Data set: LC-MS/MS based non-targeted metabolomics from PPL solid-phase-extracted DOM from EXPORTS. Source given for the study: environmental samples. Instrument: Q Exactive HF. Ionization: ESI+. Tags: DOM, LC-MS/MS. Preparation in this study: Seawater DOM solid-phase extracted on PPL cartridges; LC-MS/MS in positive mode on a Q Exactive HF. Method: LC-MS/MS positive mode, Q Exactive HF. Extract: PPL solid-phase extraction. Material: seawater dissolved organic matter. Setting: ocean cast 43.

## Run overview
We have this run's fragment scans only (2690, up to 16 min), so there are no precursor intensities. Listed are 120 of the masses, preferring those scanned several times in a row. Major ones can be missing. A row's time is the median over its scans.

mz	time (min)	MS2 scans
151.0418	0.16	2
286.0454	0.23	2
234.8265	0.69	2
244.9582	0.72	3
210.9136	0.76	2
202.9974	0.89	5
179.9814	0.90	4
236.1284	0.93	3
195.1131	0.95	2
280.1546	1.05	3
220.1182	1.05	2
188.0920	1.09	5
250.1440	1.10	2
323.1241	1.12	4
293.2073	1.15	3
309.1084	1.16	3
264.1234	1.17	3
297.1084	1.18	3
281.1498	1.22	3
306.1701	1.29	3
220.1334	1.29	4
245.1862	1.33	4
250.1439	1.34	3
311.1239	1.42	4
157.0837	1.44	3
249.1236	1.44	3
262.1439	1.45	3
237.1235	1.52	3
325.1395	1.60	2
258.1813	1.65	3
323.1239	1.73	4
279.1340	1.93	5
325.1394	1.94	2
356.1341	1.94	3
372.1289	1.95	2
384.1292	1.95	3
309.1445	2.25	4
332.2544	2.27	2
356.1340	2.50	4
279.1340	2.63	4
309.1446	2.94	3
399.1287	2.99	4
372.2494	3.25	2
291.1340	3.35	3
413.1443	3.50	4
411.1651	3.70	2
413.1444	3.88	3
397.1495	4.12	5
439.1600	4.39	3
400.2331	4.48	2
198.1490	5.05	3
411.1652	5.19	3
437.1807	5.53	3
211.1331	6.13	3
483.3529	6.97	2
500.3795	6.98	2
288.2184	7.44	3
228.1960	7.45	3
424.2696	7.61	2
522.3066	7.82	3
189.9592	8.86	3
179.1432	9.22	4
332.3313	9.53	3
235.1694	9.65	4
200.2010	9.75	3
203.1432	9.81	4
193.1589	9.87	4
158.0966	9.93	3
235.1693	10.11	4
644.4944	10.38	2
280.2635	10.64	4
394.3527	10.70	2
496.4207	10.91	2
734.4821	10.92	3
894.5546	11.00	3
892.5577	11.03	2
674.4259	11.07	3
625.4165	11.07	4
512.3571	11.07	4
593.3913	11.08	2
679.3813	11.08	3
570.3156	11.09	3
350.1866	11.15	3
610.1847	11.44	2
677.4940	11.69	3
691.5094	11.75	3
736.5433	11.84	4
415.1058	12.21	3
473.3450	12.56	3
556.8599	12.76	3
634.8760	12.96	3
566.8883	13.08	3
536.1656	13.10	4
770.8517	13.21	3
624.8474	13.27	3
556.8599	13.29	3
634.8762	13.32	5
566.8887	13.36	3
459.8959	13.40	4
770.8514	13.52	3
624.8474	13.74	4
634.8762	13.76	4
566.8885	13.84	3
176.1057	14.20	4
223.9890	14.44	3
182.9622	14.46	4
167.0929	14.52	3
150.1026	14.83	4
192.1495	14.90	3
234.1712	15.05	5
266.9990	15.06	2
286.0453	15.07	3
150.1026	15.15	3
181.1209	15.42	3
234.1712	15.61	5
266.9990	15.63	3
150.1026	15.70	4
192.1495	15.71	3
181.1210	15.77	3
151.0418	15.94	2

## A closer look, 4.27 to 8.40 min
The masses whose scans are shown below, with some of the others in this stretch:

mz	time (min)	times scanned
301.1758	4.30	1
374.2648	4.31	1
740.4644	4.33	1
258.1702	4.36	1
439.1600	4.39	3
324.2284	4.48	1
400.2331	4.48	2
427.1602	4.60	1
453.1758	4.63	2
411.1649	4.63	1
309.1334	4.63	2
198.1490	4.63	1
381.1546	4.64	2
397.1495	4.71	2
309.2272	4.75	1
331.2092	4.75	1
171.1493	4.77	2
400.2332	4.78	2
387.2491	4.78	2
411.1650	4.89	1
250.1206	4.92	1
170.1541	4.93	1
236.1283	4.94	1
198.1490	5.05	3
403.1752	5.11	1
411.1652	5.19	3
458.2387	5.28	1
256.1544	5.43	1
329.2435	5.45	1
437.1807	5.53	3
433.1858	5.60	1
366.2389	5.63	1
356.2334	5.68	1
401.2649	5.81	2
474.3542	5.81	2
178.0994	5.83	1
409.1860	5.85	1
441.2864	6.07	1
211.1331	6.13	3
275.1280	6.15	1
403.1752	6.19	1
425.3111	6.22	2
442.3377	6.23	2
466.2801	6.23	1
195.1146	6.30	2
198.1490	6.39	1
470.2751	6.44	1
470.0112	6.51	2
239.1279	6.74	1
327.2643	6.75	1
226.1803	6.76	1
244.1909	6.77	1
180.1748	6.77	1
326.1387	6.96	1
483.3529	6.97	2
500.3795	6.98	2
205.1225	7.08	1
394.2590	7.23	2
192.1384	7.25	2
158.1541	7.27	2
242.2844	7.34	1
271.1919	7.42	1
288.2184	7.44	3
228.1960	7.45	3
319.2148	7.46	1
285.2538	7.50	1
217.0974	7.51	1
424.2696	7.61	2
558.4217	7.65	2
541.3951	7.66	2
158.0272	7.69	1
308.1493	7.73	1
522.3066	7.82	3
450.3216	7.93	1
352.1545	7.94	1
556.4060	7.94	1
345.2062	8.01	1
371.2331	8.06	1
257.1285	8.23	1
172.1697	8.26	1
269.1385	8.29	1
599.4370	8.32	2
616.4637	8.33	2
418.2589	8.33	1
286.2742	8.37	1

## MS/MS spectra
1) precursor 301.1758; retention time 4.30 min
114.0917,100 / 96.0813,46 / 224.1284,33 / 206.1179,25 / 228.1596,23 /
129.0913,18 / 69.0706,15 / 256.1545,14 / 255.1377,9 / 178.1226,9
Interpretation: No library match. Candidate ion formulas, none certain: C14H25N2O5+ 0.61. The first would be C14H24N2O5 as [M+H]+. Assuming C14H25N2O5+: fragments: 256.1545 C13H22NO4+, 228.1596 C12H22NO3+, 224.1284 C12H18NO3+, 206.1179 C12H16NO2+, 178.1226 C11H16NO+, 129.0913 C7H13O2+, 114.0917 C6H12NO+, 96.0813 C6H10N+, 69.0706 C5H9+. Neutral losses: CH3NO to 256.1545.

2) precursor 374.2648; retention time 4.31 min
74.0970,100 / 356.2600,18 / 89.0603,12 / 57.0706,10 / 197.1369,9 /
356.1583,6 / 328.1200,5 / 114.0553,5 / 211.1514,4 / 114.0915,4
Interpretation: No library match. Candidate ion formulas, none certain: C18H36N3O5+ 0.11. Fragments with one fitting formula: 89.0603 C4H9O2+, 74.0970 C4H12N+.

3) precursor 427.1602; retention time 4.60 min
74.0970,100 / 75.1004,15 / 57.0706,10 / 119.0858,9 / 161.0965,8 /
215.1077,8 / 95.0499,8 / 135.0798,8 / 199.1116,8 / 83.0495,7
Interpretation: Tentative composition C20H27O10+. This ion alone may not settle the call. Some main peaks are unassigned, so the spectrum may be mixed.

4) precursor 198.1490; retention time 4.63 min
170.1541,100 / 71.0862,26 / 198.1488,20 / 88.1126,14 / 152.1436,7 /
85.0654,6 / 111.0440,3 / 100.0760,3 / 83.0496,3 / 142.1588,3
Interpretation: Ion formula C11H20NO2+; adduct and structure open.
Fragment ions:
- m/z 71.0862 C5H11+
- m/z 85.0654 C5H9O+
- m/z 88.1126 C5H14N+
- m/z 152.1436 C10H18N+
- m/z 170.1541 C10H20NO+
- m/z 198.1488 C11H20NO2+ precursor

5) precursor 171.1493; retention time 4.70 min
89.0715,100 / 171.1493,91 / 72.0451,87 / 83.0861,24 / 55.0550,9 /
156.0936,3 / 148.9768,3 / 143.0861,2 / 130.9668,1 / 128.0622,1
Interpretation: Ion C9H19N2O+, likely [M+H]+ of C9H18N2O; structure open.
Candidates for C9H18N2O [M+H]+, with the chance of each:
- 3-Cyclohexyl-1,1-dimethylurea, CN(C)C(=O)NC1CCCCC1, p=0.14
- none of these, p=0.86
Fragment ions:
- m/z 55.0550 C4H7+
- m/z 72.0451 C3H6NO+
- m/z 83.0861 C6H11+
- m/z 89.0715 C3H9N2O+
- m/z 171.1493 C9H19N2O+ precursor

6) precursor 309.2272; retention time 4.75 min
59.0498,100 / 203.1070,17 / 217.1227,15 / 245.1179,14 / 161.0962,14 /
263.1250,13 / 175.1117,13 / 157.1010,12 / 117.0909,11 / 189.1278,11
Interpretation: [M+H]+ of C15H32O6; a weak lead is PPG (5), CC(O)COC(C)COC(C)COC(C)COC(C)CO or something close to it.
Candidates for C15H32O6 [M+H]+, with the chance of each:
- PPG (5), CC(O)COC(C)COC(C)COC(C)COC(C)CO, p=0.31
- 1,2,3-Tris((1-ethoxy)ethoxy)propane, CCOC(C)OCC(COC(C)OCC)OC(C)OCC, p=0.07
- CC(O)COC(C)COCC(C)OCC(C)OCC(C)O, p=0.04
- none of these, p=0.58
Fragment ions:
- m/z 59.0498 C3H7O+
- m/z 117.0909 C6H13O2+
- m/z 157.1010 C12H13+
- m/z 161.0962 C11H13O+

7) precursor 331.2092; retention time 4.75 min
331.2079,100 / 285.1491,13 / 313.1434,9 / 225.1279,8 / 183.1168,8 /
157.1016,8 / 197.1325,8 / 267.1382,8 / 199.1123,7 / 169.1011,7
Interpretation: Comes out with scan 6, and the two masses fit one molecule, C15H32O6, as [M+H]+ there and [M+Na]+ here. Going by this scan only: Reads as calcium adduct ion (CaC15H35N2OS+).

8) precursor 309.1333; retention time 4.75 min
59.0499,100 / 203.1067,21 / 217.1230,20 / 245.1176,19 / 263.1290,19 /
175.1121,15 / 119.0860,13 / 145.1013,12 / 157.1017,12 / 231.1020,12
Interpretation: Ion C16H21O6+, likely [M+H]+ of C16H20O6; structure open.
Fragment ions:
- m/z 59.0499 C3H7O+
- m/z 119.0860 C9H11+
- m/z 145.1013 C11H13+
- m/z 157.1017 C12H13+
- m/z 175.1121 C12H15O+
- m/z 203.1067 C13H15O2+
- m/z 217.1230 C14H17O2+
- m/z 231.1020 C14H15O3+
- m/z 245.1176 C15H17O3+
- m/z 263.1290 C15H19O4+

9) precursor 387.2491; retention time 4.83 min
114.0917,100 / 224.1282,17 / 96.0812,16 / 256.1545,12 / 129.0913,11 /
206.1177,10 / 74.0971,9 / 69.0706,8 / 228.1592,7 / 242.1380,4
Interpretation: Ion C19H35N2O6+, likely [M+H]+ of C19H34N2O6; structure open.
Fragment ions:
- m/z 69.0706 C5H9+
- m/z 74.0971 C4H12N+
- m/z 96.0812 C6H10N+
- m/z 114.0917 C6H12NO+
- m/z 129.0913 C7H13O2+
- m/z 206.1177 C12H16NO2+
- m/z 224.1282 C12H18NO3+
- m/z 228.1592 C12H22NO3+
- m/z 256.1545 C13H22NO4+

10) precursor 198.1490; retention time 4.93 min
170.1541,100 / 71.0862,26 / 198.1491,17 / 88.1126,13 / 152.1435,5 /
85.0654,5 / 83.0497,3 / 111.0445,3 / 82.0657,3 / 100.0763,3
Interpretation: Ion formula C11H20NO2+; adduct and structure open.
Fragment ions:
- m/z 71.0862 C5H11+
- m/z 85.0654 C5H9O+
- m/z 88.1126 C5H14N+
- m/z 152.1435 C10H18N+
- m/z 170.1541 C10H20NO+
- m/z 198.1491 C11H20NO2+ precursor

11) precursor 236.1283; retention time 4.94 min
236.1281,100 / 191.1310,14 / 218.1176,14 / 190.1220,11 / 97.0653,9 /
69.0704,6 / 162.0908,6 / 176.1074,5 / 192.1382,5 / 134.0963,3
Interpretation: Ion formula C13H18NO3+; adduct and structure open.
Fragment ions:
- m/z 69.0704 C5H9+
- m/z 97.0653 C6H9O+
- m/z 134.0963 C9H12N+
- m/z 176.1074 C11H14NO+
- m/z 191.1310 C12H17NO+•
- m/z 192.1382 C12H18NO+
- m/z 218.1176 C13H16NO2+
- m/z 236.1281 C13H18NO3+ precursor

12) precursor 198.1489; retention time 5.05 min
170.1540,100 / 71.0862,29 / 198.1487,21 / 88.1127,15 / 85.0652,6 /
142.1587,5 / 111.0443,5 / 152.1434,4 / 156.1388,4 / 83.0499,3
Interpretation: Ion formula C11H20NO2+; adduct and structure open.
Fragment ions:
- m/z 71.0862 C5H11+
- m/z 85.0652 C5H9O+
- m/z 88.1127 C5H14N+
- m/z 111.0443 C6H7O2+
- m/z 142.1587 C9H20N+
- m/z 152.1434 C10H18N+
- m/z 170.1540 C10H20NO+
- m/z 198.1487 C11H20NO2+ precursor

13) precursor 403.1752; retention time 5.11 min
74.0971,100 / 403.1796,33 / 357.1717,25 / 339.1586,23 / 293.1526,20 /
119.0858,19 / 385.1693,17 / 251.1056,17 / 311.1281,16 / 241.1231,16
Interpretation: Ion C22H27O7+, likely [M+H]+ of C22H26O7; structure open.
Fragment ions:
- m/z 119.0858 C9H11+
- m/z 241.1231 C16H17O2+
- m/z 311.1281 C19H19O4+
- m/z 357.1717 C21H25O5+
- m/z 403.1796 C22H27O7+ precursor

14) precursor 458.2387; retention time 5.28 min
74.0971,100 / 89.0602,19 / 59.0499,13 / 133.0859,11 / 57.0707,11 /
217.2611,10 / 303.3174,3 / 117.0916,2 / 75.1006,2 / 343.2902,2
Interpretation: Tentative composition C22H36NO9+. This ion alone may not settle the call.
Fragment ions:
- m/z 57.0707 C4H9+
- m/z 59.0499 C3H7O+
- m/z 74.0971 C4H12N+
- m/z 89.0602 C4H9O2+
- m/z 133.0859 C6H13O3+

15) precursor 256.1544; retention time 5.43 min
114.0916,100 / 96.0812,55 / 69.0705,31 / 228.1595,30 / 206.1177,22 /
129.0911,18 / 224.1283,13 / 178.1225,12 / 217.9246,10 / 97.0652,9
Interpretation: Ion formula C13H22NO4+; adduct and structure open. Class: Fatty Acyls.
Fragment ions:
- m/z 69.0705 C5H9+
- m/z 96.0812 C6H10N+
- m/z 97.0652 C6H9O+
- m/z 114.0916 C6H12NO+
- m/z 129.0911 C7H13O2+
- m/z 178.1225 C11H16NO+
- m/z 206.1177 C12H16NO2+
- m/z 224.1283 C12H18NO3+
- m/z 228.1595 C12H22NO3+

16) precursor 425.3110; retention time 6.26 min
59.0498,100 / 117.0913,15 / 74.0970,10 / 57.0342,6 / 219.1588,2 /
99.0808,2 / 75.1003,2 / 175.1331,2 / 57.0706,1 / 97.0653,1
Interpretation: Best structure, with high confidence: PPG (7), CC(O)COC(C)COC(C)COC(C)COC(C)COC(C)COC(C)CO (C21H44O8, [M+H]+).
Candidates for C21H44O8 [M+H]+, with the chance of each:
- PPG (7), CC(O)COC(C)COC(C)COC(C)COC(C)COC(C)COC(C)CO, p=0.96
- none of these, p=0.04
Fragment ions:
- m/z 57.0342 C3H5O+
- m/z 59.0498 C3H7O+
- m/z 117.0913 C6H13O2+

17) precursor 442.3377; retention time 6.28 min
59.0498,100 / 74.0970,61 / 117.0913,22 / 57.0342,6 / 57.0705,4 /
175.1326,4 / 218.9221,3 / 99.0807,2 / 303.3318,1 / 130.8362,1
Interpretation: Comes out with scan 16, and together they fit one molecule, C21H44O8, as [M+H]+ there and [M+NH4]+ here. So this ion is probably C21H48NO8+.
Fragment ions:
- m/z 57.0342 C3H5O+
- m/z 57.0705 C4H9+
- m/z 59.0498 C3H7O+
- m/z 117.0913 C6H13O2+
- m/z 175.1326 C9H19O3+

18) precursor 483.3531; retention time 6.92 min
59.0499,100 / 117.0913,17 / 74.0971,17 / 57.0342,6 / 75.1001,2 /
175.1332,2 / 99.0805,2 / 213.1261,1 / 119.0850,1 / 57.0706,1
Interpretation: PPG (8), C24H50O9, [M+H]+, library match (level 2). SMILES CC(O)COC(C)COC(C)COC(C)COC(C)COC(C)COC(C)COC(C)CO.
Fragment ions:
- m/z 57.0342 C3H5O+
- m/z 59.0499 C3H7O+
- m/z 99.0805 C6H11O+
- m/z 117.0913 C6H13O2+
- m/z 175.1332 C9H19O3+

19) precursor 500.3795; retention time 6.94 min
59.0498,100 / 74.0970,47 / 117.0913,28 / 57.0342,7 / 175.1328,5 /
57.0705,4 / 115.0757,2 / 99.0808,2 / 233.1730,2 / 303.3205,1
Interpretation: Comes out with scan 18, and the two masses fit one molecule, C24H50O9, as [M+H]+ there and [M+NH4]+ here. So this ion is probably C24H54NO9+.
Fragment ions:
- m/z 57.0342 C3H5O+
- m/z 59.0498 C3H7O+
- m/z 117.0913 C6H13O2+
- m/z 175.1328 C9H19O3+

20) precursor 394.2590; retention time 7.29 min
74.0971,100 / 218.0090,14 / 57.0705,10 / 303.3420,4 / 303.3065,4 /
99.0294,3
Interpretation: Ion formula C22H36NO5+; adduct and structure open.
Fragment ions:
- m/z 57.0705 C4H9+
- m/z 74.0971 C4H12N+

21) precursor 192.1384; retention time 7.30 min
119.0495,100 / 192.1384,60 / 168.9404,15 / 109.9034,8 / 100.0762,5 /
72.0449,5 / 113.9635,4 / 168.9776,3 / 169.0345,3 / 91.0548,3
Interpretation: Ion formula C12H18NO+; adduct and structure open. Class: Benzene and substituted derivatives.
Fragment ions:
- m/z 72.0449 C3H6NO+
- m/z 100.0762 C5H10NO+
- m/z 119.0495 C8H7O+
- m/z 192.1384 C12H18NO+ precursor

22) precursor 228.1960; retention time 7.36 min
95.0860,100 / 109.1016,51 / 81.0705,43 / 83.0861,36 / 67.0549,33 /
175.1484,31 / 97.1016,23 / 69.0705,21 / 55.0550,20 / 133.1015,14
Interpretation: Ion formula C13H26NO2+; adduct and structure open.
Fragment ions:
- m/z 55.0550 C4H7+
- m/z 67.0549 C5H7+
- m/z 69.0705 C5H9+
- m/z 81.0705 C6H9+
- m/z 83.0861 C6H11+
- m/z 95.0860 C7H11+
- m/z 97.1016 C7H13+
- m/z 109.1016 C8H13+
- m/z 133.1015 C10H13+
- m/z 175.1484 C13H19+

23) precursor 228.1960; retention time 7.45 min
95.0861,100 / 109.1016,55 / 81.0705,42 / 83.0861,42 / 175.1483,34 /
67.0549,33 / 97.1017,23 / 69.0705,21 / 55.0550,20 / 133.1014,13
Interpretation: Ion formula C13H26NO2+; adduct and structure open. Class: Fatty Acyls.
Fragment ions:
- m/z 55.0550 C4H7+
- m/z 67.0549 C5H7+
- m/z 69.0705 C5H9+
- m/z 81.0705 C6H9+
- m/z 83.0861 C6H11+
- m/z 95.0861 C7H11+
- m/z 97.1017 C7H13+
- m/z 109.1016 C8H13+
- m/z 133.1014 C10H13+
- m/z 175.1483 C13H19+

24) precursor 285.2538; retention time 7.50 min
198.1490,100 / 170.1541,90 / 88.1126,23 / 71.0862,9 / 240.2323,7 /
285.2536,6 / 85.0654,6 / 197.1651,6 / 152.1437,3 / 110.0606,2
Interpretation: Ion formula C16H33N2O2+; adduct and structure open.
Fragment ions:
- m/z 71.0862 C5H11+
- m/z 85.0654 C5H9O+
- m/z 88.1126 C5H14N+
- m/z 170.1541 C10H20NO+
- m/z 197.1651 C11H21N2O+
- m/z 198.1490 C11H20NO2+
- m/z 240.2323 C15H30NO+
- m/z 285.2536 C16H33N2O2+ precursor

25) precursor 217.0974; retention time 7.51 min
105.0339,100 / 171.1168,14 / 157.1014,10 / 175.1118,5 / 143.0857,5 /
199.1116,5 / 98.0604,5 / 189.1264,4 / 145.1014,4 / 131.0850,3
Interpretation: Ion C12H13N2O2+, likely [M+H]+ of C12H12N2O2; structure open.
Candidates for C12H12N2O2 [M+H]+, with the chance of each:
- Cyclazodone, O=C1NC(=NC2CC2)OC1c1ccccc1, p=0.30
- zimidoben, O=C(OCCn1ccnc1)c1ccccc1, p=0.06
- 4-(dimethylaminomethylidene)-2-phenyl-1,3-oxazol-5-one, CN(C)C=C1N=C(c2ccccc2)OC1=O, p=0.03
- none of these, p=0.61
Fragment ions:
- m/z 98.0604 C5H8NO+
- m/z 105.0339 C7H5O+
- m/z 143.0857 C11H11+

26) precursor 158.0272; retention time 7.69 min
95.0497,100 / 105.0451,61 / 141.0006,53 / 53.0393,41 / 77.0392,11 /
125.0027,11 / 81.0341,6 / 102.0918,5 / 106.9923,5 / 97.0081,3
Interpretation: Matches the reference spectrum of Benzenesulfonamide. Formula C6H7NO2S, ion [M+H]+, structure N=S(=O)(O)c1ccccc1.
Fragment ions:
- m/z 53.0393 C4H5+
- m/z 77.0392 C6H5+ phenyl
- m/z 81.0341 C5H5O+
- m/z 95.0497 C6H7O+
- m/z 141.0006 C6H5O2S+

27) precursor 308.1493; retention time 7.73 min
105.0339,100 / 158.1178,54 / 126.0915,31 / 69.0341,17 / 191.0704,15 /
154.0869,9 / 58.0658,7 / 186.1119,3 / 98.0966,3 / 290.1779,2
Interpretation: Ion formula C16H22NO5+; adduct and structure open.
Fragment ions:
- m/z 58.0658 C3H8N+
- m/z 69.0341 C4H5O+
- m/z 105.0339 C7H5O+
- m/z 126.0915 C7H12NO+
- m/z 154.0869 C8H12NO2+
- m/z 158.1178 C8H16NO2+
- m/z 191.0704 C11H11O3+

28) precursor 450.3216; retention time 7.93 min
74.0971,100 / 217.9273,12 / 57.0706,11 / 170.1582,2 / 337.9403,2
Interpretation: Ion formula C26H44NO5+; adduct and structure open.
Fragment ions:
- m/z 57.0706 C4H9+
- m/z 74.0971 C4H12N+

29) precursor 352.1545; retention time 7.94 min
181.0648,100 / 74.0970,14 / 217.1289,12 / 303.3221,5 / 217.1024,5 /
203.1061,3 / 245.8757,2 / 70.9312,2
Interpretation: Ion formula C21H22NO4+; adduct and structure open.
Fragment ions:
- m/z 74.0970 C4H12N+
- m/z 181.0648 C13H9O+
- m/z 217.1024 C17H13+

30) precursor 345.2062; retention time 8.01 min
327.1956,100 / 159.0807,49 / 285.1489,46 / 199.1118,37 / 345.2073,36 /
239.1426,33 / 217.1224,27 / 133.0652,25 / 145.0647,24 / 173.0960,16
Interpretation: Ion C21H29O4+, likely [M+H]+ of C21H28O4; structure open.
Candidates for C21H28O4 [M+H]+, with the chance of each:
- Methyl 15-hydroxy-7-oxodehydroabietate, COC(=O)C1(C)CCCC2(C)c3ccc(C(C)(C)O)cc3C(=O)CC12, p=0.08
- CC(C)c1cc2c(cc1C(=O)O)C1(C)CCCC(C)(C(=O)O)C1CC2, p=0.07
- CC12CCC3c4ccc(O)cc4CCC3C1C(CCC(=O)O)CC2O, p=0.04
- CCC(C)(O)c1ccc2c(c1)C(=O)CC1C(C)(C(=O)O)CCCC21C (in silico), p=0.03
- none of these, p=0.78
Fragment ions:
- m/z 133.0652 C9H9O+
- m/z 145.0647 C10H9O+
- m/z 159.0807 C11H11O+
- m/z 173.0960 C12H13O+
- m/z 199.1118 C14H15O+
- m/z 217.1224 C14H17O2+
- m/z 285.1489 C18H21O3+
- m/z 327.1956 C21H27O3+
- m/z 345.2073 C21H29O4+ precursor

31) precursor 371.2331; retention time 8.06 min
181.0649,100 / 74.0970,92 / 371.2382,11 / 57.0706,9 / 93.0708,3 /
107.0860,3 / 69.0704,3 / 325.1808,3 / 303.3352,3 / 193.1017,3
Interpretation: Tentative composition C22H31N2O3+.
Fragment ions:
- m/z 57.0706 C4H9+
- m/z 74.0970 C4H12N+
- m/z 181.0649 C13H9O+
- m/z 371.2382 C22H31N2O3+ precursor

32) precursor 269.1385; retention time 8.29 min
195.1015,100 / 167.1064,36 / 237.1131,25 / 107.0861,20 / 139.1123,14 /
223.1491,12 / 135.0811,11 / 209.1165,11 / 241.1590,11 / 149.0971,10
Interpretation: Ion C14H21O5+, likely [M+H]+ of C14H20O5; structure open.
Candidates for C14H20O5 [M+H]+, with the chance of each:
- COC(=O)CCc1oc(CCC(=O)OC)c(C)c1C, p=0.16
- COC(=O)CC1C2(C)CCCC1(C(=O)OC)CC2=O, p=0.06
- none of these, p=0.78
Fragment ions:
- m/z 107.0861 C8H11+
- m/z 135.0811 C9H11O+
- m/z 139.1123 C9H15O+
- m/z 149.0971 C10H13O+
- m/z 167.1064 C10H15O2+
- m/z 195.1015 C11H15O3+
- m/z 237.1131 C13H17O4+

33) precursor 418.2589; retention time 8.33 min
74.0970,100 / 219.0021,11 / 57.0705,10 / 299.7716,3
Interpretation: Tentative composition C24H36NO5+. This ion alone may not settle the call.
Fragment ions:
- m/z 57.0705 C4H9+
- m/z 74.0970 C4H12N+

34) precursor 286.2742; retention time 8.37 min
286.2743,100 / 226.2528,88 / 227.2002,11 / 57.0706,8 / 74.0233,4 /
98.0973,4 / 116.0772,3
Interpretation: Ion C17H36NO2+, likely [M+H]+ of C17H35NO2; structure open.
Candidates for C17H35NO2 [M+H]+, with the chance of each:
- 3-(tetradecylamino)propanoic acid, CCCCCCCCCCCCCCNCCC(=O)O, p=0.46
- none of these, p=0.54
Fragment ions:
- m/z 57.0706 C4H9+
- m/z 74.0233 C2H4NO2+
- m/z 98.0973 C6H12N+
- m/z 226.2528 C15H32N+
- m/z 286.2743 C17H36NO2+ precursor

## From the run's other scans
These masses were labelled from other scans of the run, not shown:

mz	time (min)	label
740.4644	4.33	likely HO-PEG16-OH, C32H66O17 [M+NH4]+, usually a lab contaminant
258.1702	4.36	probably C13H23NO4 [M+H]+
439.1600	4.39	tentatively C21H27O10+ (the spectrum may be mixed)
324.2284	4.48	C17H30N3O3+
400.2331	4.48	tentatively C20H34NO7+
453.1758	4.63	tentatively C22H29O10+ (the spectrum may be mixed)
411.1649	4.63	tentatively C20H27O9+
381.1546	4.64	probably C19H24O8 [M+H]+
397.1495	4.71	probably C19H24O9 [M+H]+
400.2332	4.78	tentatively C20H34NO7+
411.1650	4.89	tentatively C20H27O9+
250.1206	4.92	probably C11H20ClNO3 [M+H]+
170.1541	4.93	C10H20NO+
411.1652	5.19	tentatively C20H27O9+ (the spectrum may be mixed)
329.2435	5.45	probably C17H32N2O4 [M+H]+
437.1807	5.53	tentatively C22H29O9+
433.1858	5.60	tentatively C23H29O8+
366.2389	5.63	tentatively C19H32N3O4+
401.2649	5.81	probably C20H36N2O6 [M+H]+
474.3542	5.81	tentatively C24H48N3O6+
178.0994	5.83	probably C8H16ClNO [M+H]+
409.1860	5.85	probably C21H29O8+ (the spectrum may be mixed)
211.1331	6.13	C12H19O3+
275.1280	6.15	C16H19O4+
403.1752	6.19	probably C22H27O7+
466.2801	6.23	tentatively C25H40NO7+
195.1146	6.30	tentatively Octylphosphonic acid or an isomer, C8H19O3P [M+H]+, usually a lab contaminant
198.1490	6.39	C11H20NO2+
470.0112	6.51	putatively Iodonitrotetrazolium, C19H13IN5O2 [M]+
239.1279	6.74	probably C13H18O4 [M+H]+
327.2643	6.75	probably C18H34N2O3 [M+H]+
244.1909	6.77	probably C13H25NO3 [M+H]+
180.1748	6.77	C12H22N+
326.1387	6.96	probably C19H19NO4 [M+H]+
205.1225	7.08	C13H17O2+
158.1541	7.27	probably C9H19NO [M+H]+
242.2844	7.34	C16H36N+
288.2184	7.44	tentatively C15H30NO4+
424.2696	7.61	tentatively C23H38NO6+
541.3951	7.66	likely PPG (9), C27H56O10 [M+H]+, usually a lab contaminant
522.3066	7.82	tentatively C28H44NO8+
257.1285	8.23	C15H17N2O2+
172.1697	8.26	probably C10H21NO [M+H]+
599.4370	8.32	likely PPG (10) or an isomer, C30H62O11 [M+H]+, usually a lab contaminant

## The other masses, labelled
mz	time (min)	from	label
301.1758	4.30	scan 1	unassigned
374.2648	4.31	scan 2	unassigned
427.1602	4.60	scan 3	tentatively C20H27O10+ (the spectrum may be mixed)
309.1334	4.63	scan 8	probably C16H20O6 [M+H]+
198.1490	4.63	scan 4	C11H20NO2+
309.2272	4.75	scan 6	tentatively PPG (5) or an isomer, C15H32O6 [M+H]+, usually a lab contaminant
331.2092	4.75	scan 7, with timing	probably [M+Na]+ of the molecule that gives 309.2272 (tentatively PPG (5) or an isomer), usually a lab contaminant
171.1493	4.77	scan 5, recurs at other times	probably C9H18N2O [M+H]+ (perhaps background, or a peak's tail)
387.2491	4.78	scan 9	probably C19H34N2O6 [M+H]+
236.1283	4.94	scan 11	C13H18NO3+
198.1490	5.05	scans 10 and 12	C11H20NO2+
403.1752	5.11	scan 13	probably C22H26O7 [M+H]+
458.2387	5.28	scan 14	tentatively C22H36NO9+
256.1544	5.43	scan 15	C13H22NO4+
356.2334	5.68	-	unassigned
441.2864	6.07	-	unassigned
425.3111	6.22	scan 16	PPG (7), C21H44O8 [M+H]+, usually a lab contaminant
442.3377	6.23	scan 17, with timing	probably [M+NH4]+ of the molecule that gives 425.3111 (PPG (7)), usually a lab contaminant
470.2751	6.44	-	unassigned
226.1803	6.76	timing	probably [M+H-H2O]+ of the molecule that gives 244.1909 (C13H25NO3)
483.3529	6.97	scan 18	putatively PPG (8), C24H50O9 [M+H]+, usually a lab contaminant
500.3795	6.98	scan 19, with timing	probably [M+NH4]+ of the molecule that gives 483.3529 (putatively PPG (8)), usually a lab contaminant
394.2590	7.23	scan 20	C22H36NO5+
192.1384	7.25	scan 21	C12H18NO+
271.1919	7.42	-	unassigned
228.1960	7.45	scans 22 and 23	C13H26NO2+
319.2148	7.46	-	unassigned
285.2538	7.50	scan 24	C16H33N2O2+
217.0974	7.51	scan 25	probably C12H12N2O2 [M+H]+
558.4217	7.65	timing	probably [M+NH4]+ of the molecule that gives 541.3951 (likely PPG (9)), usually a lab contaminant
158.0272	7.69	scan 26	putatively Benzenesulfonamide, C6H7NO2S [M+H]+
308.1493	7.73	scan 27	C16H22NO5+
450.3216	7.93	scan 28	C26H44NO5+
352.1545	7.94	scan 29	C21H22NO4+
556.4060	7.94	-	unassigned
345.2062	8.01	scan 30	probably C21H28O4 [M+H]+
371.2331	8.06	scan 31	tentatively C22H31N2O3+
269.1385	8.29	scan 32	probably C14H20O5 [M+H]+
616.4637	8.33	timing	probably [M+NH4]+ of the molecule that gives 599.4370 (likely PPG (10) or an isomer), usually a lab contaminant
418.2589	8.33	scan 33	tentatively C24H36NO5+
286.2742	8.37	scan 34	probably C17H35NO2 [M+H]+

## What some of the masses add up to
- At 4.75 min, 2 masses probably come from one molecule, tentatively PPG (5) or an isomer (C15H32O6), usually a lab contaminant: 309.2272 [M+H]+ and 331.2092 [M+Na]+.
- At 6.22 min, 2 masses probably come from one molecule, PPG (7) (C21H44O8), usually a lab contaminant: 425.3111 [M+H]+ and 442.3377 [M+NH4]+.
- At 6.77 min, 2 masses probably come from one molecule, C13H25NO3: 244.1909 [M+H]+ and 226.1803 [M+H-H2O]+.
- At 6.97 min, 2 masses probably come from one molecule, putatively PPG (8) (C24H50O9), usually a lab contaminant: 483.3529 [M+H]+ and 500.3795 [M+NH4]+.
- At 7.66 min, 2 masses probably come from one molecule, likely PPG (9) (C27H56O10), usually a lab contaminant: 541.3951 [M+H]+ and 558.4217 [M+NH4]+.
- At 8.32 min, 2 masses probably come from one molecule, likely PPG (10) or an isomer (C30H62O11), usually a lab contaminant: 599.4370 [M+H]+ and 616.4637 [M+NH4]+.